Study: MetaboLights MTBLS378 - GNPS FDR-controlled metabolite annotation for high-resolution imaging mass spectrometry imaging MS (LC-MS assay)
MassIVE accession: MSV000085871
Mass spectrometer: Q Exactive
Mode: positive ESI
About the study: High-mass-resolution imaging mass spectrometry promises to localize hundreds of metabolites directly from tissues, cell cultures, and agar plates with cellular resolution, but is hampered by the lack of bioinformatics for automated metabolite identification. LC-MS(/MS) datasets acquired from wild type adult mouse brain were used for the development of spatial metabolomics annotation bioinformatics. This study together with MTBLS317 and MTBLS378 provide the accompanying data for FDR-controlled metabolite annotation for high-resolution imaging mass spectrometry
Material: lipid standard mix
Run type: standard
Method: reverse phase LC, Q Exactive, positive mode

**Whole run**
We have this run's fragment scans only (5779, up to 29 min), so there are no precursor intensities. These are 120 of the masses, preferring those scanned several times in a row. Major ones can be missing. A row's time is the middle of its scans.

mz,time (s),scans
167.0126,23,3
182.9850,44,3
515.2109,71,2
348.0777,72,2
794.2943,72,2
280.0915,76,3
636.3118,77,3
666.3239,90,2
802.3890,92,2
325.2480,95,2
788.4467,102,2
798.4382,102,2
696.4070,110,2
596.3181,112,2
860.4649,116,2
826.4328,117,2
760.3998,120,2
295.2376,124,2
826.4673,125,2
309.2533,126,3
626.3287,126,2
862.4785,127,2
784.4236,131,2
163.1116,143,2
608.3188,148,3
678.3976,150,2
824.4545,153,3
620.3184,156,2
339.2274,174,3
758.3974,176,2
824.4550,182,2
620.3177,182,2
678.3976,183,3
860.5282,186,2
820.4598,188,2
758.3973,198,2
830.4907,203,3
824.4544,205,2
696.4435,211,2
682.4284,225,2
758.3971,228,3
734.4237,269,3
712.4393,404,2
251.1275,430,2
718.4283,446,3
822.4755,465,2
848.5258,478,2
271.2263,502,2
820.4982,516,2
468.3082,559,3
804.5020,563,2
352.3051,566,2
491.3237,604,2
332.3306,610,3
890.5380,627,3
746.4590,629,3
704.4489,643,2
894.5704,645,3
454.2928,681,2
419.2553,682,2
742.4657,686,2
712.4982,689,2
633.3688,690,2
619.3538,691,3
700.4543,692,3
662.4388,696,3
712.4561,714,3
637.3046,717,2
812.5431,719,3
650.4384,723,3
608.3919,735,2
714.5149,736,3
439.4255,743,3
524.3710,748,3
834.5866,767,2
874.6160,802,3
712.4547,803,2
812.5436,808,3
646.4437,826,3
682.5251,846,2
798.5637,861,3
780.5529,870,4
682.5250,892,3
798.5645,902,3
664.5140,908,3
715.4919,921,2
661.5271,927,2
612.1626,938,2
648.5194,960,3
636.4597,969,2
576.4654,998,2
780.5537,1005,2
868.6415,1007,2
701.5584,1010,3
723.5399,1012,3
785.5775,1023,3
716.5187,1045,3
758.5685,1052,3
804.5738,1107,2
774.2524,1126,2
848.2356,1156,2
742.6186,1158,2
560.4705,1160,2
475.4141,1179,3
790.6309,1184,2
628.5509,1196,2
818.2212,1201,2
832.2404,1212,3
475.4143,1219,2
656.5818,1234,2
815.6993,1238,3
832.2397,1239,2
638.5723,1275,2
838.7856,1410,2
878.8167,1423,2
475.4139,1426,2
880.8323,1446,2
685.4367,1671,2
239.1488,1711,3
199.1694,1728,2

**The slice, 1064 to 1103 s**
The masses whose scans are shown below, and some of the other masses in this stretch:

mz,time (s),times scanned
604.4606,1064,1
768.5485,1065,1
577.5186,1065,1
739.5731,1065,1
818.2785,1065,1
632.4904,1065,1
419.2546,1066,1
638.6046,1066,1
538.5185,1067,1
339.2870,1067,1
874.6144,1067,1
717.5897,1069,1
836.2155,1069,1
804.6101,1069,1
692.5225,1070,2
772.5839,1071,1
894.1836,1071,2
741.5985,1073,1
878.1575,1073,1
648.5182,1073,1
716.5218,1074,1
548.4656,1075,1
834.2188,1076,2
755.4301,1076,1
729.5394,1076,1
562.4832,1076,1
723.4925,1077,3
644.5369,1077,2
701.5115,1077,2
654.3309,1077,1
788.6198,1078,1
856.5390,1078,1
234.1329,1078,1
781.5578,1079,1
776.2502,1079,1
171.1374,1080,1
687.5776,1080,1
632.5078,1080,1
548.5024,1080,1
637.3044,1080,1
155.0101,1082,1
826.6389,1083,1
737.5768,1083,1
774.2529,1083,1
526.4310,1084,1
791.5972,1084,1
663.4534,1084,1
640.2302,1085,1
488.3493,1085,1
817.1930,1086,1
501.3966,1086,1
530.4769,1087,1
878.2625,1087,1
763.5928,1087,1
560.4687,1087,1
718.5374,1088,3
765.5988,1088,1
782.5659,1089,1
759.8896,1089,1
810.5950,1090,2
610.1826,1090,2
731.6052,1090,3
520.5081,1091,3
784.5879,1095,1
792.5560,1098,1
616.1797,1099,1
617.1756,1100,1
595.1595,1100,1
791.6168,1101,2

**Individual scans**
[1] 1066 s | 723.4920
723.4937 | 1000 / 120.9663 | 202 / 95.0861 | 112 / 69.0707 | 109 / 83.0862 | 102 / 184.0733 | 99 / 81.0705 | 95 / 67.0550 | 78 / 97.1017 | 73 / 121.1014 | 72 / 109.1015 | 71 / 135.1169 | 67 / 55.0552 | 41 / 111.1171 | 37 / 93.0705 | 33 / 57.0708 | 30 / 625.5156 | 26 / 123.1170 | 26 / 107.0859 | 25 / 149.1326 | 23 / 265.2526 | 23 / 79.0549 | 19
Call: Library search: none. No formula scored well. Fragments with one fitting formula: 95.0861 C7H11+, 83.0862 C6H11+, 81.0705 C6H9+, 69.0707 C5H9+, 67.0550 C5H7+.

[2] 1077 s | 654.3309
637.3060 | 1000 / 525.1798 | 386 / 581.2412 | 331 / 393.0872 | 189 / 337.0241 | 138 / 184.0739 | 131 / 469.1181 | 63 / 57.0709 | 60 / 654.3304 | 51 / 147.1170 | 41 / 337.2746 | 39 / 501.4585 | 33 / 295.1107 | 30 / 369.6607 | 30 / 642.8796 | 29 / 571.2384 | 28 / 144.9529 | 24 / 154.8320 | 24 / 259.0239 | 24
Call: Peaks explained: 637.3060 C33H51O8P2+, 393.0872 C15H23O8P2+. Tentatively CC(C)(C)c1ccc(OP2(=O)OCC3(CO2)COP(=O)(Oc2ccc(C(C)(C)C)cc2C(C)(C)C)OC3)c(C(C)(C)C)c1 (C33H50O8P2, [M+NH4]+). Estimated probability 0.64.
Chance of each structure for C33H50O8P2 [M+NH4]+: CC(C)(C)c1ccc(OP2(=O)OCC3(CO2)COP(=O)(Oc2ccc(C(C)(C)C)cc2C(C)(C)C)OC3)c(C(C)(C)C)c1, p=0.64; something else, p=0.36

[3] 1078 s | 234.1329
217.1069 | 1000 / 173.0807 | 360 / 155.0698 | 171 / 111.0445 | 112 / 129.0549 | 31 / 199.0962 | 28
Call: Peaks explained: 173.0807 C8H13O4+, 111.0445 C6H7O2+. Composition C10H20NO5+; not identified further.

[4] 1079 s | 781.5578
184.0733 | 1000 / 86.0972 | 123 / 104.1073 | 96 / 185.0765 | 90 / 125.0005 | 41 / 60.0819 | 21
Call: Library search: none. No formula scored well. Fragments with one fitting formula: 104.1073 C5H14NO+, 86.0972 C5H12N+.

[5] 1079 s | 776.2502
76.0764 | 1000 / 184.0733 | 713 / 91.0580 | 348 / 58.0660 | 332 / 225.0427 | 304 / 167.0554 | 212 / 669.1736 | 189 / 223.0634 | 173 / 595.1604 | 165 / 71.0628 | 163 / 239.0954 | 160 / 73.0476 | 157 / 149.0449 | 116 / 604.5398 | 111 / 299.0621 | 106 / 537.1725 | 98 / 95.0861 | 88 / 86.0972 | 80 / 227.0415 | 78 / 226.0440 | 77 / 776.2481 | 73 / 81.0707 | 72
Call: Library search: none. No formula scored well. Fragments with one fitting formula: 95.0861 C7H11+, 86.0972 C5H12N+, 81.0707 C6H9+, 76.0764 C3H10NO+, 58.0660 C3H8N+.

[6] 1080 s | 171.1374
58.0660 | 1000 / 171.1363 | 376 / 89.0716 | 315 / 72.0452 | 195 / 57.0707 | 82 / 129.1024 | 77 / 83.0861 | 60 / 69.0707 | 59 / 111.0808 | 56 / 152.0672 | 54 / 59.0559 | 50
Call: Fragment formulas: 83.0861 C6H11+, 57.0707 C4H9+. C10H19O2+; most likely C10H18O2 as [M+H]+. No structure assigned. Much of the strong signal is not assigned to this ion.

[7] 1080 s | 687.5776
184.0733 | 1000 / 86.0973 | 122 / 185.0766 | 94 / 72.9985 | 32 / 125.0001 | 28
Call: Tentatively the lipid SM 34:0;O2 (C39H81N2O6P, [M+H-H2O]+). Estimated probability 0.51.

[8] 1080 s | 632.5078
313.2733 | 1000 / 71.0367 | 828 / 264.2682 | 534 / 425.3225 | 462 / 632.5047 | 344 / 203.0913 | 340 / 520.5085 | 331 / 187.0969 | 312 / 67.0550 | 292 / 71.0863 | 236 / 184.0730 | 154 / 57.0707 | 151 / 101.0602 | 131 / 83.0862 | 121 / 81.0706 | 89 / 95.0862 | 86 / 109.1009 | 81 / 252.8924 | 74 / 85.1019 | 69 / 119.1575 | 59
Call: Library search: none. No formula scored well. Fragments with one fitting formula: 101.0602 C5H9O2+, 83.0862 C6H11+, 71.0863 C5H11+, 67.0550 C5H7+, 57.0707 C4H9+.

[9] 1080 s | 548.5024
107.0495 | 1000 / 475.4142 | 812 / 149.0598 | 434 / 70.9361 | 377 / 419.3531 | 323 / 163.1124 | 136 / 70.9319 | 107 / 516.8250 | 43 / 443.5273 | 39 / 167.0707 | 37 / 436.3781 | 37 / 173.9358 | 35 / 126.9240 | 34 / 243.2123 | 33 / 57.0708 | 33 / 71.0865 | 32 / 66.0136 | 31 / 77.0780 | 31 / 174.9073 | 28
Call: Fragment formulas: 149.0598 C9H9O2+, 107.0495 C7H7O+. Tentatively Irganox 1076, CCCCCCCCCCCCCCCCCCOC(=O)CCc1cc(C(C)(C)C)c(O)c(C(C)(C)C)c1 or a related isomer (C35H62O3, [M+NH4]+). Estimated probability 0.70. Likely class: Fatty Acyls.

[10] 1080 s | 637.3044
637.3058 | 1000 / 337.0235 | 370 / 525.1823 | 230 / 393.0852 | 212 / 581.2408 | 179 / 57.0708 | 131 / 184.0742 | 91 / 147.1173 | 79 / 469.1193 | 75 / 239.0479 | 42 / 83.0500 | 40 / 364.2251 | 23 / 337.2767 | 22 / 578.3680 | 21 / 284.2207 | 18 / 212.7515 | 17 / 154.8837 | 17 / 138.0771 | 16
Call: Fragment formulas: 525.1823 C25H35O8P2+, 469.1193 C21H27O8P2+, 239.0479 C11H12O4P+, 147.1173 C11H15+, 83.0500 C5H7O+, 57.0708 C4H9+. C33H51O8P2+; most likely C33H50O8P2 as [M+H]+. No structure assigned.

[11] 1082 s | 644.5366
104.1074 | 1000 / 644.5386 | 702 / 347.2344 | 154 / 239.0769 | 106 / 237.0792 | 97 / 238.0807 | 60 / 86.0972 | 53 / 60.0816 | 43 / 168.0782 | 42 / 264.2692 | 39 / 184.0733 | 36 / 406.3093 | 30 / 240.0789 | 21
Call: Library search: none. No formula scored well. Fragments with one fitting formula: 104.1074 C5H14NO+, 86.0972 C5H12N+. Possible markers: 104.1074 (choline).

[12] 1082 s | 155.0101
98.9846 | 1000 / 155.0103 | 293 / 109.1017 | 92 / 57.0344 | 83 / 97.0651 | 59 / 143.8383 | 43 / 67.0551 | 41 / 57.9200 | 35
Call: Peaks explained: 98.9846 H4O4P+, 57.0344 C3H5O+. Composition C3H8O5P+; not identified further. Estimated probability 1.00.

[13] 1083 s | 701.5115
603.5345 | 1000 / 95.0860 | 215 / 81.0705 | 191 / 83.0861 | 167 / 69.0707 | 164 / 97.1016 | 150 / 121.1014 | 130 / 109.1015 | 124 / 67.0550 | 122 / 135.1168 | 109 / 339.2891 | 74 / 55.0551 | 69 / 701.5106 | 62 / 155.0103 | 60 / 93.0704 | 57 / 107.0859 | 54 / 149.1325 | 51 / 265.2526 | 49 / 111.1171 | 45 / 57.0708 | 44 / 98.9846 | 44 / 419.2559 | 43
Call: Fragments: 121.1014 C9H13+, 97.1016 C7H13+, 95.0860 C7H11+, 83.0861 C6H11+, 81.0705 C6H9+, 69.0707 C5H9+. Composition C39H74O8P+; not identified further. Estimated probability 1.00. Likely class: Glycerophospholipids.

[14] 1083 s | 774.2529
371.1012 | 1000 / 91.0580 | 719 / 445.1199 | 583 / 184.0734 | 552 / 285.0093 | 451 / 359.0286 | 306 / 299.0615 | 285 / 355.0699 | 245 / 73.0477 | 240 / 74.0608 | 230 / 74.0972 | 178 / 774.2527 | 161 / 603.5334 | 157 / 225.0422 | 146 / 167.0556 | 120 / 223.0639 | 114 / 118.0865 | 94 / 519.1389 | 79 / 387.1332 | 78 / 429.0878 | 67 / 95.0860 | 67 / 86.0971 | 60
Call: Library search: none. No formula scored well. Fragments with one fitting formula: 118.0865 C5H12NO2+, 95.0860 C7H11+, 86.0971 C5H12N+, 74.0972 C4H12N+, 74.0608 C3H8NO+.

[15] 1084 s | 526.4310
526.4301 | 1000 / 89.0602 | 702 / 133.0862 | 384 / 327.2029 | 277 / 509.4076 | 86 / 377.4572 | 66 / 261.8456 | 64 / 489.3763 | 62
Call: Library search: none. No formula scored well. Losses from the precursor: NH3 to 509.4076. Fragments with one fitting formula: 133.0862 C6H13O3+, 89.0602 C4H9O2+. Possible markers: 133.0862 (polyethylene glycol unit), 89.0602 (polyethylene glycol unit).

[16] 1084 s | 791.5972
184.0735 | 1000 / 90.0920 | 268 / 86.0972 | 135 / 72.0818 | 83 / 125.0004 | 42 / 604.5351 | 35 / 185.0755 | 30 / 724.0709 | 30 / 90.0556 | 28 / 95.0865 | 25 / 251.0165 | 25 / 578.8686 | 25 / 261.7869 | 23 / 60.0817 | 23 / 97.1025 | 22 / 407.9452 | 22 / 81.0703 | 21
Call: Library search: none. No formula scored well. Fragments with one fitting formula: 90.0920 C4H12NO+, 86.0972 C5H12N+.

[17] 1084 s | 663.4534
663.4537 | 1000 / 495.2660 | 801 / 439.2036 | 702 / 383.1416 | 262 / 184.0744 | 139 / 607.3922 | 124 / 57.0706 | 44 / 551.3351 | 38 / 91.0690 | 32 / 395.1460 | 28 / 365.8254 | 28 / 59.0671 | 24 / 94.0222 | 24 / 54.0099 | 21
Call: Assigned ions: 495.2660 C30H40O4P+, 439.2036 C26H32O4P+. Likely Tris(2,4-di-tert-butylphenyl)phosphate, CC(C)(C)c1ccc(OP(=O)(Oc2ccc(C(C)(C)C)cc2C(C)(C)C)Oc2ccc(C(C)(C)C)cc2C(C)(C)C)c(C(C)(C)C)c1 or a close isomer (C42H63O4P, [M+H]+). Estimated probability 0.81. Likely class: Organic phosphoric acids and derivatives.
Chance of each structure for C42H63O4P [M+H]+: Tris(2,4-di-tert-butylphenyl)phosphate, CC(C)(C)c1ccc(OP(=O)(Oc2ccc(C(C)(C)C)cc2C(C)(C)C)Oc2ccc(C(C)(C)C)cc2C(C)(C)C)c(C(C)(C)C)c1, p=0.42; tris(3,5-ditert-butylphenyl) phosphate, CC(C)(C)c1cc(OP(=O)(Oc2cc(C(C)(C)C)cc(C(C)(C)C)c2)Oc2cc(C(C)(C)C)cc(C(C)(C)C)c2)cc(C(C)(C)C)c1, p=0.03; something else, p=0.55

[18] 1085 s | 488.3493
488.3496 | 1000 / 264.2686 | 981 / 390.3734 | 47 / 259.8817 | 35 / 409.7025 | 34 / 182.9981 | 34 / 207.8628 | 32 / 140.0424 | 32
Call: Assigned product ions: 390.3734 C26H48NO+, 264.2686 C18H34N+. Tentatively the lipid CerP 26:1;O2 (C26H52NO6P, [M+H-H2O]+). Estimated probability 0.57.

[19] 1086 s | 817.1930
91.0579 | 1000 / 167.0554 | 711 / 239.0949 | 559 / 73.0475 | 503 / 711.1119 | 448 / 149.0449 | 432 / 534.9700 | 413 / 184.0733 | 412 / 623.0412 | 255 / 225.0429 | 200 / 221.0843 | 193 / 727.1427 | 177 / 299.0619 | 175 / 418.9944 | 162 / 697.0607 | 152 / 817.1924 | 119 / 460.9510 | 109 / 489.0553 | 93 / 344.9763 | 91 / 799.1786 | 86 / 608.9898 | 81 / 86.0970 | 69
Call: Reads as siloxane background ion. Estimated probability 0.95.

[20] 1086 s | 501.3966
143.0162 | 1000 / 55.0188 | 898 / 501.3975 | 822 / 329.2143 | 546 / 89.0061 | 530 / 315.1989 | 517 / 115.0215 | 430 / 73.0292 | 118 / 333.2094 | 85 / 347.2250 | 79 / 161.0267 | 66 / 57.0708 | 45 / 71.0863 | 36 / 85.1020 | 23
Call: Peaks explained: 143.0162 C6H7O2S+, 89.0061 C3H5OS+, 55.0188 C3H3O+. Best ion formula, uncertain: C29H57O4S+. Estimated probability 0.79.
Chance of each structure: CCCCCCCCCCCCCCOC(=O)CC[S+](CC)CC(=O)OCC(CC)CCCC as [M]+, p=0.05; 3-(3-oxo-3-tricosoxypropyl)sulfanylpropanoic acid, CCCCCCCCCCCCCCCCCCCCCCCOC(=O)CCSCCC(=O)O as [M+H]+, p=0.04; 2-(1-dodecoxy-1-oxopentadecan-3-yl)sulfanylacetic acid, CCCCCCCCCCCCOC(=O)CC(CCCCCCCCCCCC)SCC(=O)O as [M+H]+, p=0.03; something else, p=0.88

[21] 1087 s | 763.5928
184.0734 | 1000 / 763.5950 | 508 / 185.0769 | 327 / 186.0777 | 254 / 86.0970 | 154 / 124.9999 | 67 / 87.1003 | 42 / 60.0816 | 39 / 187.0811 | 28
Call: Best ion formula, uncertain: C41H84N2O8P+. Estimated probability 0.68.

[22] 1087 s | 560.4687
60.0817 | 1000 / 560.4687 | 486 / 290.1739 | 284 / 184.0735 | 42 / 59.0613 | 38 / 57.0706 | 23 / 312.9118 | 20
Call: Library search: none. Formula candidates: C35H62NO4+, score 0.21. Fragments with one fitting formula: 60.0817 C3H10N+.

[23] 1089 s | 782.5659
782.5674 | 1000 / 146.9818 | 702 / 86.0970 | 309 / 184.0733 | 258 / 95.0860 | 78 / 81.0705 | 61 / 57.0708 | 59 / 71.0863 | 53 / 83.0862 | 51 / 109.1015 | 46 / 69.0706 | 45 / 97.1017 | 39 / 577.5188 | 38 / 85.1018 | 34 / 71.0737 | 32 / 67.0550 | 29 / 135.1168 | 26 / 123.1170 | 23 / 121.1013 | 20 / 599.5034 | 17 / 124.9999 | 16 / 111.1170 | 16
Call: Peaks explained: 146.9818 C2H5NaO4P+, 95.0860 C7H11+, 86.0970 C5H12N+, 81.0705 C6H9+, 71.0863 C5H11+, 57.0708 C4H9+. C42H82NNaO8P+; most likely C42H82NO8P as [M+Na]+. No structure assigned. Estimated probability 0.73. Likely class: Glycerophospholipids.

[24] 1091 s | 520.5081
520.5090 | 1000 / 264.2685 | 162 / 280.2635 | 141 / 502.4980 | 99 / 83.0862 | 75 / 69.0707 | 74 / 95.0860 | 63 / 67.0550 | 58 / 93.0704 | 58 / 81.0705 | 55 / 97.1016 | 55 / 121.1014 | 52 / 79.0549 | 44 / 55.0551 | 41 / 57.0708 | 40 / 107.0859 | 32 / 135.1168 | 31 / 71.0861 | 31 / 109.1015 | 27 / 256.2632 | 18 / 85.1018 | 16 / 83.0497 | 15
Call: Assigned product ions: 95.0860 C7H11+, 83.0862 C6H11+, 69.0707 C5H9+, 67.0550 C5H7+. Composition C34H66NO2+; not identified further. Estimated probability 0.99.

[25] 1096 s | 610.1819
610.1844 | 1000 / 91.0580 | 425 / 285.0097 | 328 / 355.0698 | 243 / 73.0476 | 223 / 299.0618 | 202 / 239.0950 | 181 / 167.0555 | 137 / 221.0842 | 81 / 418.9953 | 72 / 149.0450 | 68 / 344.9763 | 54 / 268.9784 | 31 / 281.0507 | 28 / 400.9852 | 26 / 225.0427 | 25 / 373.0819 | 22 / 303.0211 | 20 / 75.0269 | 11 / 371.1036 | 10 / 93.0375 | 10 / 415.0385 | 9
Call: Reads as siloxane background ion. Estimated probability 0.95.

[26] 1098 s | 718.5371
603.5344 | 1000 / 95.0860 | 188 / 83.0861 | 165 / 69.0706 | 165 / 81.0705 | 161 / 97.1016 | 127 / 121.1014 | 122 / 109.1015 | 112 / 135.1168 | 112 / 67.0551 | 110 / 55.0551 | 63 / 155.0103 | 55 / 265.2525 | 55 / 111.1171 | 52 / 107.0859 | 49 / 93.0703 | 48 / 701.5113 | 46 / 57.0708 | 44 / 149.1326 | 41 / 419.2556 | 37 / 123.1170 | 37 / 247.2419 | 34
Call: Assigned product ions: 95.0860 C7H11+, 83.0861 C6H11+, 69.0706 C5H9+. Composition C39H77NO8P+; not identified further. Estimated probability 0.99. Likely class: Glycerophospholipids.

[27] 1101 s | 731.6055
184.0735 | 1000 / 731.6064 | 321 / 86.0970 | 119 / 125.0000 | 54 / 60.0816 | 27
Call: [M+H]+ of SM 36:1;O2, C41H83N2O6P (rule-based lipid annotation).

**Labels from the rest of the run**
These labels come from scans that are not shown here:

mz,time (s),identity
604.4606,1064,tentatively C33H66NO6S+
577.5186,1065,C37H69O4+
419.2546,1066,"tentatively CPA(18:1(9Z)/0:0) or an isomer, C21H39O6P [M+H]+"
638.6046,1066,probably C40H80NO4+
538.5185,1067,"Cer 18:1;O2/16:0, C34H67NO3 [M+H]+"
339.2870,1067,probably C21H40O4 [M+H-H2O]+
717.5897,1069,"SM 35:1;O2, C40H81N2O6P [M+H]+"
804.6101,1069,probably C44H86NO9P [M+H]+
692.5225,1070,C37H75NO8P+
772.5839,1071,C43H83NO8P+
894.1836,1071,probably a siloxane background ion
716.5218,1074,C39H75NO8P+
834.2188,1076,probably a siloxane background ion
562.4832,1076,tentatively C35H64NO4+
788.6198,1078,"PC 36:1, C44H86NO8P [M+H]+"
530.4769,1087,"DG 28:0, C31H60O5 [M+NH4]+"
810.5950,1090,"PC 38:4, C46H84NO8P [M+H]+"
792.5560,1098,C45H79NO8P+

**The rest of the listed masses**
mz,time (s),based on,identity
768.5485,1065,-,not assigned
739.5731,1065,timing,probably [M+Na]+ of the molecule that gives 717.5897 (SM 35:1;O2)
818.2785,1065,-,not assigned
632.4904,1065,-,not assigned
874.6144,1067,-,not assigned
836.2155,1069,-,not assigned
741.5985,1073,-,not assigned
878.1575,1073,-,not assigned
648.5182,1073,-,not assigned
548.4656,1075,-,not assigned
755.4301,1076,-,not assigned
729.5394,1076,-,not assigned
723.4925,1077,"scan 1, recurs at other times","not assigned (perhaps background, or a peak's tail)"
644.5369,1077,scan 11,not assigned
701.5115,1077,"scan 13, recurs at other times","C39H74O8P+ (perhaps background, or a peak's tail)"
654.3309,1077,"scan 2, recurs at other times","tentatively CC(C)(C)c1ccc(OP2(=O)OCC3(CO2)COP(=O)(Oc2ccc(C(C)(C)C)cc2C(C)(C)C)OC3)c(C(C)(C)C)c1, C33H50O8P2 [M+NH4]+, usually a lab contaminant (perhaps background, or a peak's tail)"
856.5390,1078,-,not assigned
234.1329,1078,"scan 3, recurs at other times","probably C10H20NO5+ (perhaps background, or a peak's tail)"
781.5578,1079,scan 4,not assigned
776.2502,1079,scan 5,not assigned
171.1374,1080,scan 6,probably C10H18O2 [M+H]+ (the spectrum may be mixed)
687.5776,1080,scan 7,"tentatively SM 34:0;O2, C39H81N2O6P [M+H-H2O]+"
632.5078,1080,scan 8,not assigned
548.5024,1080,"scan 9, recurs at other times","tentatively Irganox 1076 or an isomer, C35H62O3 [M+NH4]+, usually a lab contaminant (perhaps background, or a peak's tail)"
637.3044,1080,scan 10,probably C33H50O8P2 [M+H]+
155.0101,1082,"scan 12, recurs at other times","C3H8O5P+ (perhaps background, or a peak's tail)"
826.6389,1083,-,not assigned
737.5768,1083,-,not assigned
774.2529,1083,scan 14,not assigned
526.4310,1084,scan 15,not assigned
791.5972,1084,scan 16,not assigned
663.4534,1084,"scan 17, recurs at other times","likely Tris(2,4-di-tert-butylphenyl)phosphate or an isomer, C42H63O4P [M+H]+, usually a lab contaminant (perhaps background, or a peak's tail)"
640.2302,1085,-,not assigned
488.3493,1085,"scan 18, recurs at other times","tentatively CerP 26:1;O2, C26H52NO6P [M+H-H2O]+, often an added standard (perhaps background, or a peak's tail)"
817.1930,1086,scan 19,probably a siloxane background ion
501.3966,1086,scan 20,tentatively C29H57O4S+
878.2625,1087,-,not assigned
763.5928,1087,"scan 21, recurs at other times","tentatively C41H84N2O8P+ (perhaps background, or a peak's tail)"
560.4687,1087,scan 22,not assigned
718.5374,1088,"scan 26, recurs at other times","C39H77NO8P+ (perhaps background, or a peak's tail)"
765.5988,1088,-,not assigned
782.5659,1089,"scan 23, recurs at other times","probably C42H82NO8P [M+Na]+ (perhaps background, or a peak's tail)"
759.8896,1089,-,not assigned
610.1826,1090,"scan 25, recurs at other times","probably a siloxane background ion (perhaps background, or a peak's tail)"
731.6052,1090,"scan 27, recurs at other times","SM 36:1;O2, C41H83N2O6P [M+H]+ (perhaps background, or a peak's tail)"
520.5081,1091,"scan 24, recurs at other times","C34H66NO2+ (perhaps background, or a peak's tail)"
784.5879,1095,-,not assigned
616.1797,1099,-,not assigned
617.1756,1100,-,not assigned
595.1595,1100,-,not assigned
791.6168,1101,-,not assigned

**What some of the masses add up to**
- At 1069 s, 2 masses probably come from one molecule, SM 35:1;O2 (C40H81N2O6P): 717.5897 [M+H]+ and 739.5731 [M+Na]+.